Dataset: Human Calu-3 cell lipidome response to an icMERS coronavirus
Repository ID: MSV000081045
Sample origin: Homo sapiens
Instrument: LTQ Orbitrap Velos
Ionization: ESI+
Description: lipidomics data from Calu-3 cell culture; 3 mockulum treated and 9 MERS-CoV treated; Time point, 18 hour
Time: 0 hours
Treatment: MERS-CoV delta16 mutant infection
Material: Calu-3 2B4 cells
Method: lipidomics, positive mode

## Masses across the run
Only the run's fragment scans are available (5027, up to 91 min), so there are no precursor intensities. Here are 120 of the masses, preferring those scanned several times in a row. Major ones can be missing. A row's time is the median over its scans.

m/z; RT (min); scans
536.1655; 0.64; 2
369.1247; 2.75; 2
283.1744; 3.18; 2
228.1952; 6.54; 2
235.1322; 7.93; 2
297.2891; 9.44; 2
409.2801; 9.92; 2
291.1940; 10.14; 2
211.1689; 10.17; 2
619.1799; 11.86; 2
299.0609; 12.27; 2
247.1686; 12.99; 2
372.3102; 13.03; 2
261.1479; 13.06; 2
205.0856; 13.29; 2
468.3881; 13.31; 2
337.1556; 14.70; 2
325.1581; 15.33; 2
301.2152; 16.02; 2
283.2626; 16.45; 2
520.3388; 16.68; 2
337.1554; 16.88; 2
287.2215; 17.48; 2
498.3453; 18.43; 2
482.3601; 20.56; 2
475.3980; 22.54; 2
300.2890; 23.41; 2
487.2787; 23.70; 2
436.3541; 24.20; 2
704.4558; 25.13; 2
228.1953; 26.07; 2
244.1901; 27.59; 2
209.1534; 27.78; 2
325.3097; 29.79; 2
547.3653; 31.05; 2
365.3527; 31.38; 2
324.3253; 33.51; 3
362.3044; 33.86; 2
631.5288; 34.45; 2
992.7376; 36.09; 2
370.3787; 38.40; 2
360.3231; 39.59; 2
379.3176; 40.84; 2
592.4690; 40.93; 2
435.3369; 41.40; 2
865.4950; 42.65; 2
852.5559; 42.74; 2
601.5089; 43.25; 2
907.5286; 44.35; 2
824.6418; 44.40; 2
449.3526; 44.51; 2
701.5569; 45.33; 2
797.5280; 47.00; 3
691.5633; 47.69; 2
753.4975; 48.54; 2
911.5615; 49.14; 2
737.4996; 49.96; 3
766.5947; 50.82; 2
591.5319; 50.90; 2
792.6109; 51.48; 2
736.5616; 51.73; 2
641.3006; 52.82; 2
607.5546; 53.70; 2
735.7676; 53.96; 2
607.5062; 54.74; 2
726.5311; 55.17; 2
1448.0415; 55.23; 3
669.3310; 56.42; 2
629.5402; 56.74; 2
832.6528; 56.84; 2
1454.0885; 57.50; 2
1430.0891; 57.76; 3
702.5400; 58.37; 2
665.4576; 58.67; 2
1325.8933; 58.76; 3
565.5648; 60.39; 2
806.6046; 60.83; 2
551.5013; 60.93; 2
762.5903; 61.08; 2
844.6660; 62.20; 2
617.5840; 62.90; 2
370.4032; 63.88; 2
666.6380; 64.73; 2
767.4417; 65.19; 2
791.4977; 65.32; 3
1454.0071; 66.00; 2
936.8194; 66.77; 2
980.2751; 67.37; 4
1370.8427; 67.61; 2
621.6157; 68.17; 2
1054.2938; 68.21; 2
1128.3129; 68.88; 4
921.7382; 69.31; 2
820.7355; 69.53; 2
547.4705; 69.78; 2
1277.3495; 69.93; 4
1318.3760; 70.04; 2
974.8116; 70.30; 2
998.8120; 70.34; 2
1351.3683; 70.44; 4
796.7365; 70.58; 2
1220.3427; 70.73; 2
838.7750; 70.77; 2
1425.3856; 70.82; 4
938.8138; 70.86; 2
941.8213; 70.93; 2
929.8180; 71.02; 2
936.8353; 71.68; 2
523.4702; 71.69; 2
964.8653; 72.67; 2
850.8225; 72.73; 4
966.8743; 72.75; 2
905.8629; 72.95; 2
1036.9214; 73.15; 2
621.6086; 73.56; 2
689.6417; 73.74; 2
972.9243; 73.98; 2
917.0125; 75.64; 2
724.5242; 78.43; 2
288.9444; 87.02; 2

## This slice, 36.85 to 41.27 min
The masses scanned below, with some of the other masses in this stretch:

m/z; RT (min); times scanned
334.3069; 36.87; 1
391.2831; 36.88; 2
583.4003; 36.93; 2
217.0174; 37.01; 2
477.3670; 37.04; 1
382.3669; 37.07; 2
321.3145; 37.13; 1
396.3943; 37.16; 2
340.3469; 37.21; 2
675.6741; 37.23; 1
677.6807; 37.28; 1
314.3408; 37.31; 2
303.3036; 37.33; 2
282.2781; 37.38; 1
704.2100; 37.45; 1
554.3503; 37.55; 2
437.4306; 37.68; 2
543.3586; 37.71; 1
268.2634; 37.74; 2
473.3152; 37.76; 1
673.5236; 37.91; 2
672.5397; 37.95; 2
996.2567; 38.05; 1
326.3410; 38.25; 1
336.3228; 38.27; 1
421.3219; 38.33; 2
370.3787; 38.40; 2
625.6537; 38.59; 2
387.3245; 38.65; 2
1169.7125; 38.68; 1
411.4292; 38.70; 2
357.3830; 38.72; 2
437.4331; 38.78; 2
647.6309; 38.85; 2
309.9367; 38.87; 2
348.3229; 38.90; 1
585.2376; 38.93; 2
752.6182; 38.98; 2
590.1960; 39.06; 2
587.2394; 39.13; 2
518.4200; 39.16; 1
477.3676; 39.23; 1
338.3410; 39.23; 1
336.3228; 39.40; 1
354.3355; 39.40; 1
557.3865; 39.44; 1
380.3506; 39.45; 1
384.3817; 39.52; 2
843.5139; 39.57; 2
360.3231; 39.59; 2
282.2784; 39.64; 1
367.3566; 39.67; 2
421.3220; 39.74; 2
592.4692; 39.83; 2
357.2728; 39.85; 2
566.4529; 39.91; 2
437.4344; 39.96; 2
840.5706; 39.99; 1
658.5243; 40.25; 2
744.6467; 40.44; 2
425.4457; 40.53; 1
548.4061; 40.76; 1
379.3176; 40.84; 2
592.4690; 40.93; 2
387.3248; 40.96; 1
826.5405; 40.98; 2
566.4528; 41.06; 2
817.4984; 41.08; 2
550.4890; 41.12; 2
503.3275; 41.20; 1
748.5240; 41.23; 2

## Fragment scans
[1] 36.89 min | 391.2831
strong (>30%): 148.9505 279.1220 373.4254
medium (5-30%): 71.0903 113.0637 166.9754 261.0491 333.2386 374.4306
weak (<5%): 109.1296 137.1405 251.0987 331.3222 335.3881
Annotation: Ion formula probably C24H39O4+. Some main peaks are unassigned, so the spectrum may be mixed.

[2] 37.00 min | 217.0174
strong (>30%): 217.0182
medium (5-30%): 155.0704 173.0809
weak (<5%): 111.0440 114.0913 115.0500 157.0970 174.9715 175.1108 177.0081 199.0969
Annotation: Low-mass fragments fit 111.0440 C6H7O2+.

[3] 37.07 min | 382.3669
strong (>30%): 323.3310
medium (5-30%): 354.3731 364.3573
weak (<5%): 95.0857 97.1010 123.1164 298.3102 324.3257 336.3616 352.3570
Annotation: Ion C24H48NO2+, likely [M+H]+ of C24H47NO2; structure open.
Assigned peaks: 364.3573 C24H46NO+ loss of H2O; 354.3731 C23H48NO+ loss of CO; 323.3310 C22H43O+ loss of C2H5NO

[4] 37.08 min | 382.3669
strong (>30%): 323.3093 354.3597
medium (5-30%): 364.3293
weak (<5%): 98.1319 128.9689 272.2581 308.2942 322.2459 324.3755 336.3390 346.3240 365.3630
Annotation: The ion is C24H48NO2+. A better scan would help confirm this. Some main peaks are unassigned, so the spectrum may be mixed.

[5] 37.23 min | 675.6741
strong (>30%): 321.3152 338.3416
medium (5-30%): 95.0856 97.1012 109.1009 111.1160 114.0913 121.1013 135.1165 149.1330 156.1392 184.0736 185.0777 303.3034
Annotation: The ion is C44H87N2O2+.
Assigned peaks: 338.3416 C22H44NO+; 321.3152 C22H41O+; 303.3034 C22H39+; 156.1392 C9H18NO+; 149.1330 C11H17+; 135.1165 C10H15+; 121.1013 C9H13+; 114.0913 C6H12NO+; 111.1160 C8H15+; 109.1009 C8H13+; 97.1012 C7H13+; 95.0856 C7H11+

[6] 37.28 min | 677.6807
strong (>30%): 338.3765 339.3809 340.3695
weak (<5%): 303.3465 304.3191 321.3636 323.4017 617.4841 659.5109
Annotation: Ion formula probably C44H87N2O2+. The selected precursor is its M+2 isotope peak.

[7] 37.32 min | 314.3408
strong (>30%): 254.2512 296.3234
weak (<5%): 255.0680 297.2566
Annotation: Ion formula probably C20H44NO+. Some main peaks are unassigned, so the spectrum may be mixed.

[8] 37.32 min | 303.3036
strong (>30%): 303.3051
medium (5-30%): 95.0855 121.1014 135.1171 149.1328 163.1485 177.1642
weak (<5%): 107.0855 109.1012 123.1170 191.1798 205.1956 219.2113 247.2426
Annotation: The ion is C22H39+.
Assigned peaks: 303.3051 C22H39+ (precursor); 247.2426 C18H31+ loss of C4H8; 219.2113 C16H27+ loss of C6H12; 205.1956 C15H25+ loss of C7H14; 191.1798 C14H23+; 177.1642 C13H21+; 163.1485 C12H19+; 149.1328 C11H17+; 135.1171 C10H15+; 123.1170 C9H15+; 121.1014 C9H13+; 109.1012 C8H13+; 107.0855 C8H11+; 95.0855 C7H11+

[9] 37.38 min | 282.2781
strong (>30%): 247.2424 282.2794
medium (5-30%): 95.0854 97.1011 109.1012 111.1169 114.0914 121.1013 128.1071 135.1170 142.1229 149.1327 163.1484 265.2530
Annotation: [M+H]+ of FA 18:1 amide, C18H35NO; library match, given at the level the spectrum supports. The chain is known only by its carbons and double bonds. (fatty acid amide).
Assigned peaks: 282.2794 C18H36NO+ (precursor); 265.2530 C18H33O+ loss of NH3; 247.2424 C18H31+ loss of H2O + NH3; 149.1327 C11H17+; 142.1229 C8H16NO+; 135.1170 C10H15+; 128.1071 C7H14NO+; 121.1013 C9H13+; 114.0914 C6H12NO+; 111.1169 C8H15+; 109.1012 C8H13+; 97.1011 C7H13+; 95.0854 C7H11+

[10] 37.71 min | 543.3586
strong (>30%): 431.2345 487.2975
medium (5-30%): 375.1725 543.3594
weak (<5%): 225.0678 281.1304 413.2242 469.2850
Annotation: Ion C33H52O4P+, likely [M+H]+ of C33H51O4P; structure open.
Assigned peaks: 543.3594 C33H52O4P+ (precursor); 487.2975 C29H44O4P+ loss of C4H8; 431.2345 C25H36O4P+; 375.1725 C21H28O4P+
Chance of each structure for C33H51O4P [M+H]+: CCC(C)OP1(=O)Oc2c(cc(C(C)(C)C)cc2C(C)(C)C)Cc2cc(C(C)(C)C)cc(C(C)(C)C)c2O1, p=14%; not listed, p=86%

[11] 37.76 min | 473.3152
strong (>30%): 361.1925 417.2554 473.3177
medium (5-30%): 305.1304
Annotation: Ion C29H46O3P+, likely [M+H]+ of C29H45O3P; structure open. Class: Benzene and substituted derivatives.
Assigned peaks: 473.3177 C29H46O3P+ (precursor); 417.2554 C25H38O3P+ loss of C4H8; 361.1925 C21H30O3P+; 305.1304 C17H22O3P+

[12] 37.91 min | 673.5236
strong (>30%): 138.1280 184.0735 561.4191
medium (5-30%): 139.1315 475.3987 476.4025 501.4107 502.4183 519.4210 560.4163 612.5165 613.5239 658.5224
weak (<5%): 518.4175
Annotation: [M+H]+ of SM 32:2;O2, C37H73N2O6P (rule-based lipid annotation).
Assigned peaks: 476.4025 C34H52O+•; 184.0735 C5H15NO4P+; 138.1280 C9H16N+

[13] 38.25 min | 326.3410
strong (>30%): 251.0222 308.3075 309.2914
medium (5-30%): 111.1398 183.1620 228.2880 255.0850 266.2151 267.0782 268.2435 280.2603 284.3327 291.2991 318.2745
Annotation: Ion formula probably C21H44NO+. Some main peaks are unassigned, so the spectrum may be mixed.

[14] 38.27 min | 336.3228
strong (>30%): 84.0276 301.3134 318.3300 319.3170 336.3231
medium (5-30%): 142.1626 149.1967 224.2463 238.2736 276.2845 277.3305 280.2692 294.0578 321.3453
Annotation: Ion formula probably C20H43NNaO+. Another ion of the same compound would help confirm this. Some main peaks are unassigned, so the spectrum may be mixed.

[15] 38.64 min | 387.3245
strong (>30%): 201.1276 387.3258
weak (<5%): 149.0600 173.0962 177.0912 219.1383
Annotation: Ion formula probably C26H43O2+.
Assigned peaks: 387.3258 C26H43O2+ (precursor); 219.1383 C14H19O2+; 201.1276 C14H17O+; 173.0962 C12H13O+

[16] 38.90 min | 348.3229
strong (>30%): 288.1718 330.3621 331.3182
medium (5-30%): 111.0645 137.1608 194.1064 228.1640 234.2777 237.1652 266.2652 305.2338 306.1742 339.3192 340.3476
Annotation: No confident match or formula.

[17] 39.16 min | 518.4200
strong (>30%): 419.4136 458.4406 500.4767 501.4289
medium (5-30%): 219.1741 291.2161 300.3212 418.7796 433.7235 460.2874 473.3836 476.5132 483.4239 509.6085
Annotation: Ion formula probably C32H56NO4+.

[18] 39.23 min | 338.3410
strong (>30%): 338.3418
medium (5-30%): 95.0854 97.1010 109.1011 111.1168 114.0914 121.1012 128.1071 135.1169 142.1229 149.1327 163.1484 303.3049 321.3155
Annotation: [M+H]+ of FA 22:1 amide, C22H43NO; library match, given at the level the spectrum supports. (fatty acid amide).
Assigned peaks: 338.3418 C22H44NO+ (precursor); 321.3155 C22H41O+ loss of NH3; 303.3049 C22H39+ loss of H2O + NH3; 163.1484 C12H19+; 149.1327 C11H17+; 142.1229 C8H16NO+; 135.1169 C10H15+; 128.1071 C7H14NO+; 121.1012 C9H13+; 114.0914 C6H12NO+; 111.1168 C8H15+; 109.1011 C8H13+; 97.1010 C7H13+

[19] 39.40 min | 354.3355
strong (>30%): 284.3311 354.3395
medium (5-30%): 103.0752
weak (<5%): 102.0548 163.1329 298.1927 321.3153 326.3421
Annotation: Ion C22H44NO2+, likely [M+H]+ of C22H43NO2; structure open.
Assigned peaks: 354.3395 C22H44NO2+ (precursor); 284.3311 C19H42N+ loss of C3H2O2; 103.0752 C5H11O2+

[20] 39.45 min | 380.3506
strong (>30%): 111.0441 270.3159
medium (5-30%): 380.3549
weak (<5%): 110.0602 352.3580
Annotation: Ion C24H46NO2+, likely [M+H]+ of C24H45NO2; structure open.
Assigned peaks: 380.3549 C24H46NO2+ (precursor); 352.3580 C23H46NO+ loss of CO; 270.3159 C18H40N+; 111.0441 C6H7O2+
Chance of each structure for C24H45NO2 [M+H]+: CCCCCCCCCCCCCCCCCCNCc1ccc(CO)o1 (in silico), p=23%; not listed, p=77%

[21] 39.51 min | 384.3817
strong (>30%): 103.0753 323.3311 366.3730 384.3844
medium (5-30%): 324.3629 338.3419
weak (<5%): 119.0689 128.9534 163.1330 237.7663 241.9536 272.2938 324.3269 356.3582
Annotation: Ion C24H50NO2+, likely [M+H]+ of C24H49NO2; structure open.
Assigned peaks: 384.3844 C24H50NO2+ (precursor); 366.3730 C24H48NO+ loss of H2O; 338.3419 C22H44NO+ loss of C2H6O; 324.3629 C22H46N+ loss of C2H4O2; 323.3311 C22H43O+ loss of C2H7NO; 272.2938 C17H38NO+; 103.0753 C5H11O2+
Chance of each structure for C24H49NO2 [M+H]+: NAE 22:0, CCCCCCCCCCCCCCCCCCCCCC(=O)NCCO, p=16%; not listed, p=84%

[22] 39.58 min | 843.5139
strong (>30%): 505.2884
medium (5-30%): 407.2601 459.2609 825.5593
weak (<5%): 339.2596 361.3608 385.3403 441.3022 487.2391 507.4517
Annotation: Ion formula probably C46H77NaO10P+.
Assigned peaks: 505.2884 C23H47NaO8P+; 407.2601 C27H35O3+

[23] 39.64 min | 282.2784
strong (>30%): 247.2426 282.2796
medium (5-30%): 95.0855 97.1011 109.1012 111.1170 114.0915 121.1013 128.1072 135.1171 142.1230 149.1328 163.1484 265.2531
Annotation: FA 18:1 amide, C18H35NO, [M+H]+ (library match). Class: fatty acid amide.
Assigned peaks: 282.2796 C18H36NO+ (precursor); 265.2531 C18H33O+ loss of NH3; 247.2426 C18H31+ loss of H2O + NH3; 149.1328 C11H17+; 142.1230 C8H16NO+; 135.1171 C10H15+; 128.1072 C7H14NO+; 121.1013 C9H13+; 114.0915 C6H12NO+; 111.1170 C8H15+; 109.1012 C8H13+; 97.1011 C7H13+; 95.0855 C7H11+

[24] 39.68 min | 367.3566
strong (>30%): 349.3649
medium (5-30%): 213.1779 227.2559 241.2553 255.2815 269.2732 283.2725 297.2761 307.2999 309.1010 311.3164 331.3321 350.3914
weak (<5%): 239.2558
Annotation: The ion is C24H47O2+. A better scan would help confirm this. Some main peaks are unassigned, so the spectrum may be mixed.

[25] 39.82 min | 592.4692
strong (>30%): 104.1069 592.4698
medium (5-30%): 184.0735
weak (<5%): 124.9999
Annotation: Lipid LPC O-24:1 (C32H66NO6P, [M+H]+); chains and positions are not fixed.
Assigned peaks: 592.4698 C32H67NO6P+ (precursor); 184.0735 C5H15NO4P+; 104.1069 C5H14NO+

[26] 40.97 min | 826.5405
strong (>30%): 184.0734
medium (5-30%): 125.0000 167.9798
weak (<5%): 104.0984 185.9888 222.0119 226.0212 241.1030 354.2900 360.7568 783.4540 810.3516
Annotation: phosphatidylcholine; PC 40:10; C48H76NO8P; [M+H]+.
Assigned peaks: 184.0734 C5H15NO4P+; 125.0000 C2H6O4P+

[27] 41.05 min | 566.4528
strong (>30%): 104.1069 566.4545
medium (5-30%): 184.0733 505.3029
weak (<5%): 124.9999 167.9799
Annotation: Ion C30H65NO6P+, likely [M+H]+ of C30H64NO6P; structure open. Class: Glycerophospholipids.
Assigned peaks: 566.4545 C30H65NO6P+ (precursor); 184.0733 C5H15NO4P+; 104.1069 C5H14NO+

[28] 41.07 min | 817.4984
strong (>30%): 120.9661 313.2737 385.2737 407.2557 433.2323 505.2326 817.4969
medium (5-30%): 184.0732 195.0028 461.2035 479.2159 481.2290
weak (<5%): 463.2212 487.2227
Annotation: Ion formula probably C44H75NaO10P+.
Assigned peaks: 817.4969 C44H75NaO10P+ (precursor); 505.2326 C25H39NaO7P+; 487.2227 C25H37NaO6P+; 479.2159 C23H37NaO7P+; 463.2212 C23H37NaO6P+; 433.2323 C19H39NaO7P+; 385.2737 C25H37O3+; 313.2737 C19H37O3+; 195.0028 C3H9NaO6P+

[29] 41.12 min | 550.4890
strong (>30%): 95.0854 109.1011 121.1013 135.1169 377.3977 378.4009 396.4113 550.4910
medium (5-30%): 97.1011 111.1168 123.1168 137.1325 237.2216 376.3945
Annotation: Low-mass fragments fit 137.1325 C10H17+, 135.1169 C10H15+, 123.1168 C9H15+, 121.1013 C9H13+, 111.1168 C8H15+, 109.1011 C8H13+, 97.1011 C7H13+, 95.0854 C7H11+.

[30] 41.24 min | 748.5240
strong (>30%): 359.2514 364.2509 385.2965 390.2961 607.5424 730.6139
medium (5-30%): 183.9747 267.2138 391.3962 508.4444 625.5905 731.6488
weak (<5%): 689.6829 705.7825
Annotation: Ion formula probably C43H75NO7P+.

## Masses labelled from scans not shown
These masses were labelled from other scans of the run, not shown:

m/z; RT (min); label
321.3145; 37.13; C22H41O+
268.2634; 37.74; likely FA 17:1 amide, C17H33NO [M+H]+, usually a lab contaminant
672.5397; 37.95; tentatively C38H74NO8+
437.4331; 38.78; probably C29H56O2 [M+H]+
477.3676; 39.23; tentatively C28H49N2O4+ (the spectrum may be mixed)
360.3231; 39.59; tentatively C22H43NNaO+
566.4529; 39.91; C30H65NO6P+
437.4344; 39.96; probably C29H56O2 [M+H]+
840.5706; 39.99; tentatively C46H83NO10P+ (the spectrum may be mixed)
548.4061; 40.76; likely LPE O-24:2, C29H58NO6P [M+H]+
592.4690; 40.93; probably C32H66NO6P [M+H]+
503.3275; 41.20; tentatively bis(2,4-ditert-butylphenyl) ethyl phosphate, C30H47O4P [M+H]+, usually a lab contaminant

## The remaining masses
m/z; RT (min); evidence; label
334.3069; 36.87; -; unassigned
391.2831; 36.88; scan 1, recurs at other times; tentatively C24H39O4+ (the spectrum may be mixed) (perhaps background, or a peak's tail)
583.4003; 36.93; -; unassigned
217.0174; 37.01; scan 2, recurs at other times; unassigned (perhaps background, or a peak's tail)
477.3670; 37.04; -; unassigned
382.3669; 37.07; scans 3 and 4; probably C24H47NO2 [M+H]+
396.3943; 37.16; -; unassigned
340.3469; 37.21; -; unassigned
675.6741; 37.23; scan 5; C44H87N2O2+
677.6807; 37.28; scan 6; perhaps an isotope peak of C44H87N2O2+
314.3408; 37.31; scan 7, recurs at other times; tentatively C20H44NO+ (the spectrum may be mixed) (perhaps background, or a peak's tail)
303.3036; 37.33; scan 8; C22H39+
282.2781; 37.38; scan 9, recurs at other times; putatively FA 18:1 amide, C18H35NO [M+H]+, usually a lab contaminant (perhaps background, or a peak's tail)
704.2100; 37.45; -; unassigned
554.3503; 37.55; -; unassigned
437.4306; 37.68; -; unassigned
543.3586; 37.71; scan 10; probably C33H51O4P [M+H]+
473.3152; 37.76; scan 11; probably C29H45O3P [M+H]+
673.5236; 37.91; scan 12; SM 32:2;O2, C37H73N2O6P [M+H]+
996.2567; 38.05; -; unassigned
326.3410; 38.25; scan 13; tentatively C21H44NO+ (the spectrum may be mixed)
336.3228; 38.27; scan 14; tentatively C20H43NNaO+ (the spectrum may be mixed)
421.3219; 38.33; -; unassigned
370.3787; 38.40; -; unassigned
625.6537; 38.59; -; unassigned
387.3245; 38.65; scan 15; tentatively C26H43O2+
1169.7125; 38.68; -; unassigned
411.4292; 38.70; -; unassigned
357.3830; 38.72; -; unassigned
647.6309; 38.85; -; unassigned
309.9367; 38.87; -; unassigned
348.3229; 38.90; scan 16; unassigned
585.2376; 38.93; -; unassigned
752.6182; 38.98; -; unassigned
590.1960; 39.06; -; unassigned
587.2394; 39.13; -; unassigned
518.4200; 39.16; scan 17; tentatively C32H56NO4+
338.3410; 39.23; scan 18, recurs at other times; putatively FA 22:1 amide, C22H43NO [M+H]+, usually a lab contaminant (perhaps background, or a peak's tail)
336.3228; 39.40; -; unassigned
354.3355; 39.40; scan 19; probably C22H43NO2 [M+H]+
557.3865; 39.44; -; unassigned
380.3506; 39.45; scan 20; probably C24H45NO2 [M+H]+
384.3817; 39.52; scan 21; probably C24H49NO2 [M+H]+
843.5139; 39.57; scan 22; tentatively C46H77NaO10P+
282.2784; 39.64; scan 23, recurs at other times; putatively FA 18:1 amide, C18H35NO [M+H]+, usually a lab contaminant (perhaps background, or a peak's tail)
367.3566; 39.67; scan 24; probably C24H47O2+ (the spectrum may be mixed)
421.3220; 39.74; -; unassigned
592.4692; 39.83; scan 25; LPC O-24:1, C32H66NO6P [M+H]+
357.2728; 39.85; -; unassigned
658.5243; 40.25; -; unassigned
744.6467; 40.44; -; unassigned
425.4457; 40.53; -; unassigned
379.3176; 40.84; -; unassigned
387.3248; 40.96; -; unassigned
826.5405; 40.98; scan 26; PC 40:10, C48H76NO8P [M+H]+
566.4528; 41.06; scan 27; probably C30H64NO6P [M+H]+
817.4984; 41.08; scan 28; tentatively C44H75NaO10P+
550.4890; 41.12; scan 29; unassigned
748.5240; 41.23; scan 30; tentatively C43H75NO7P+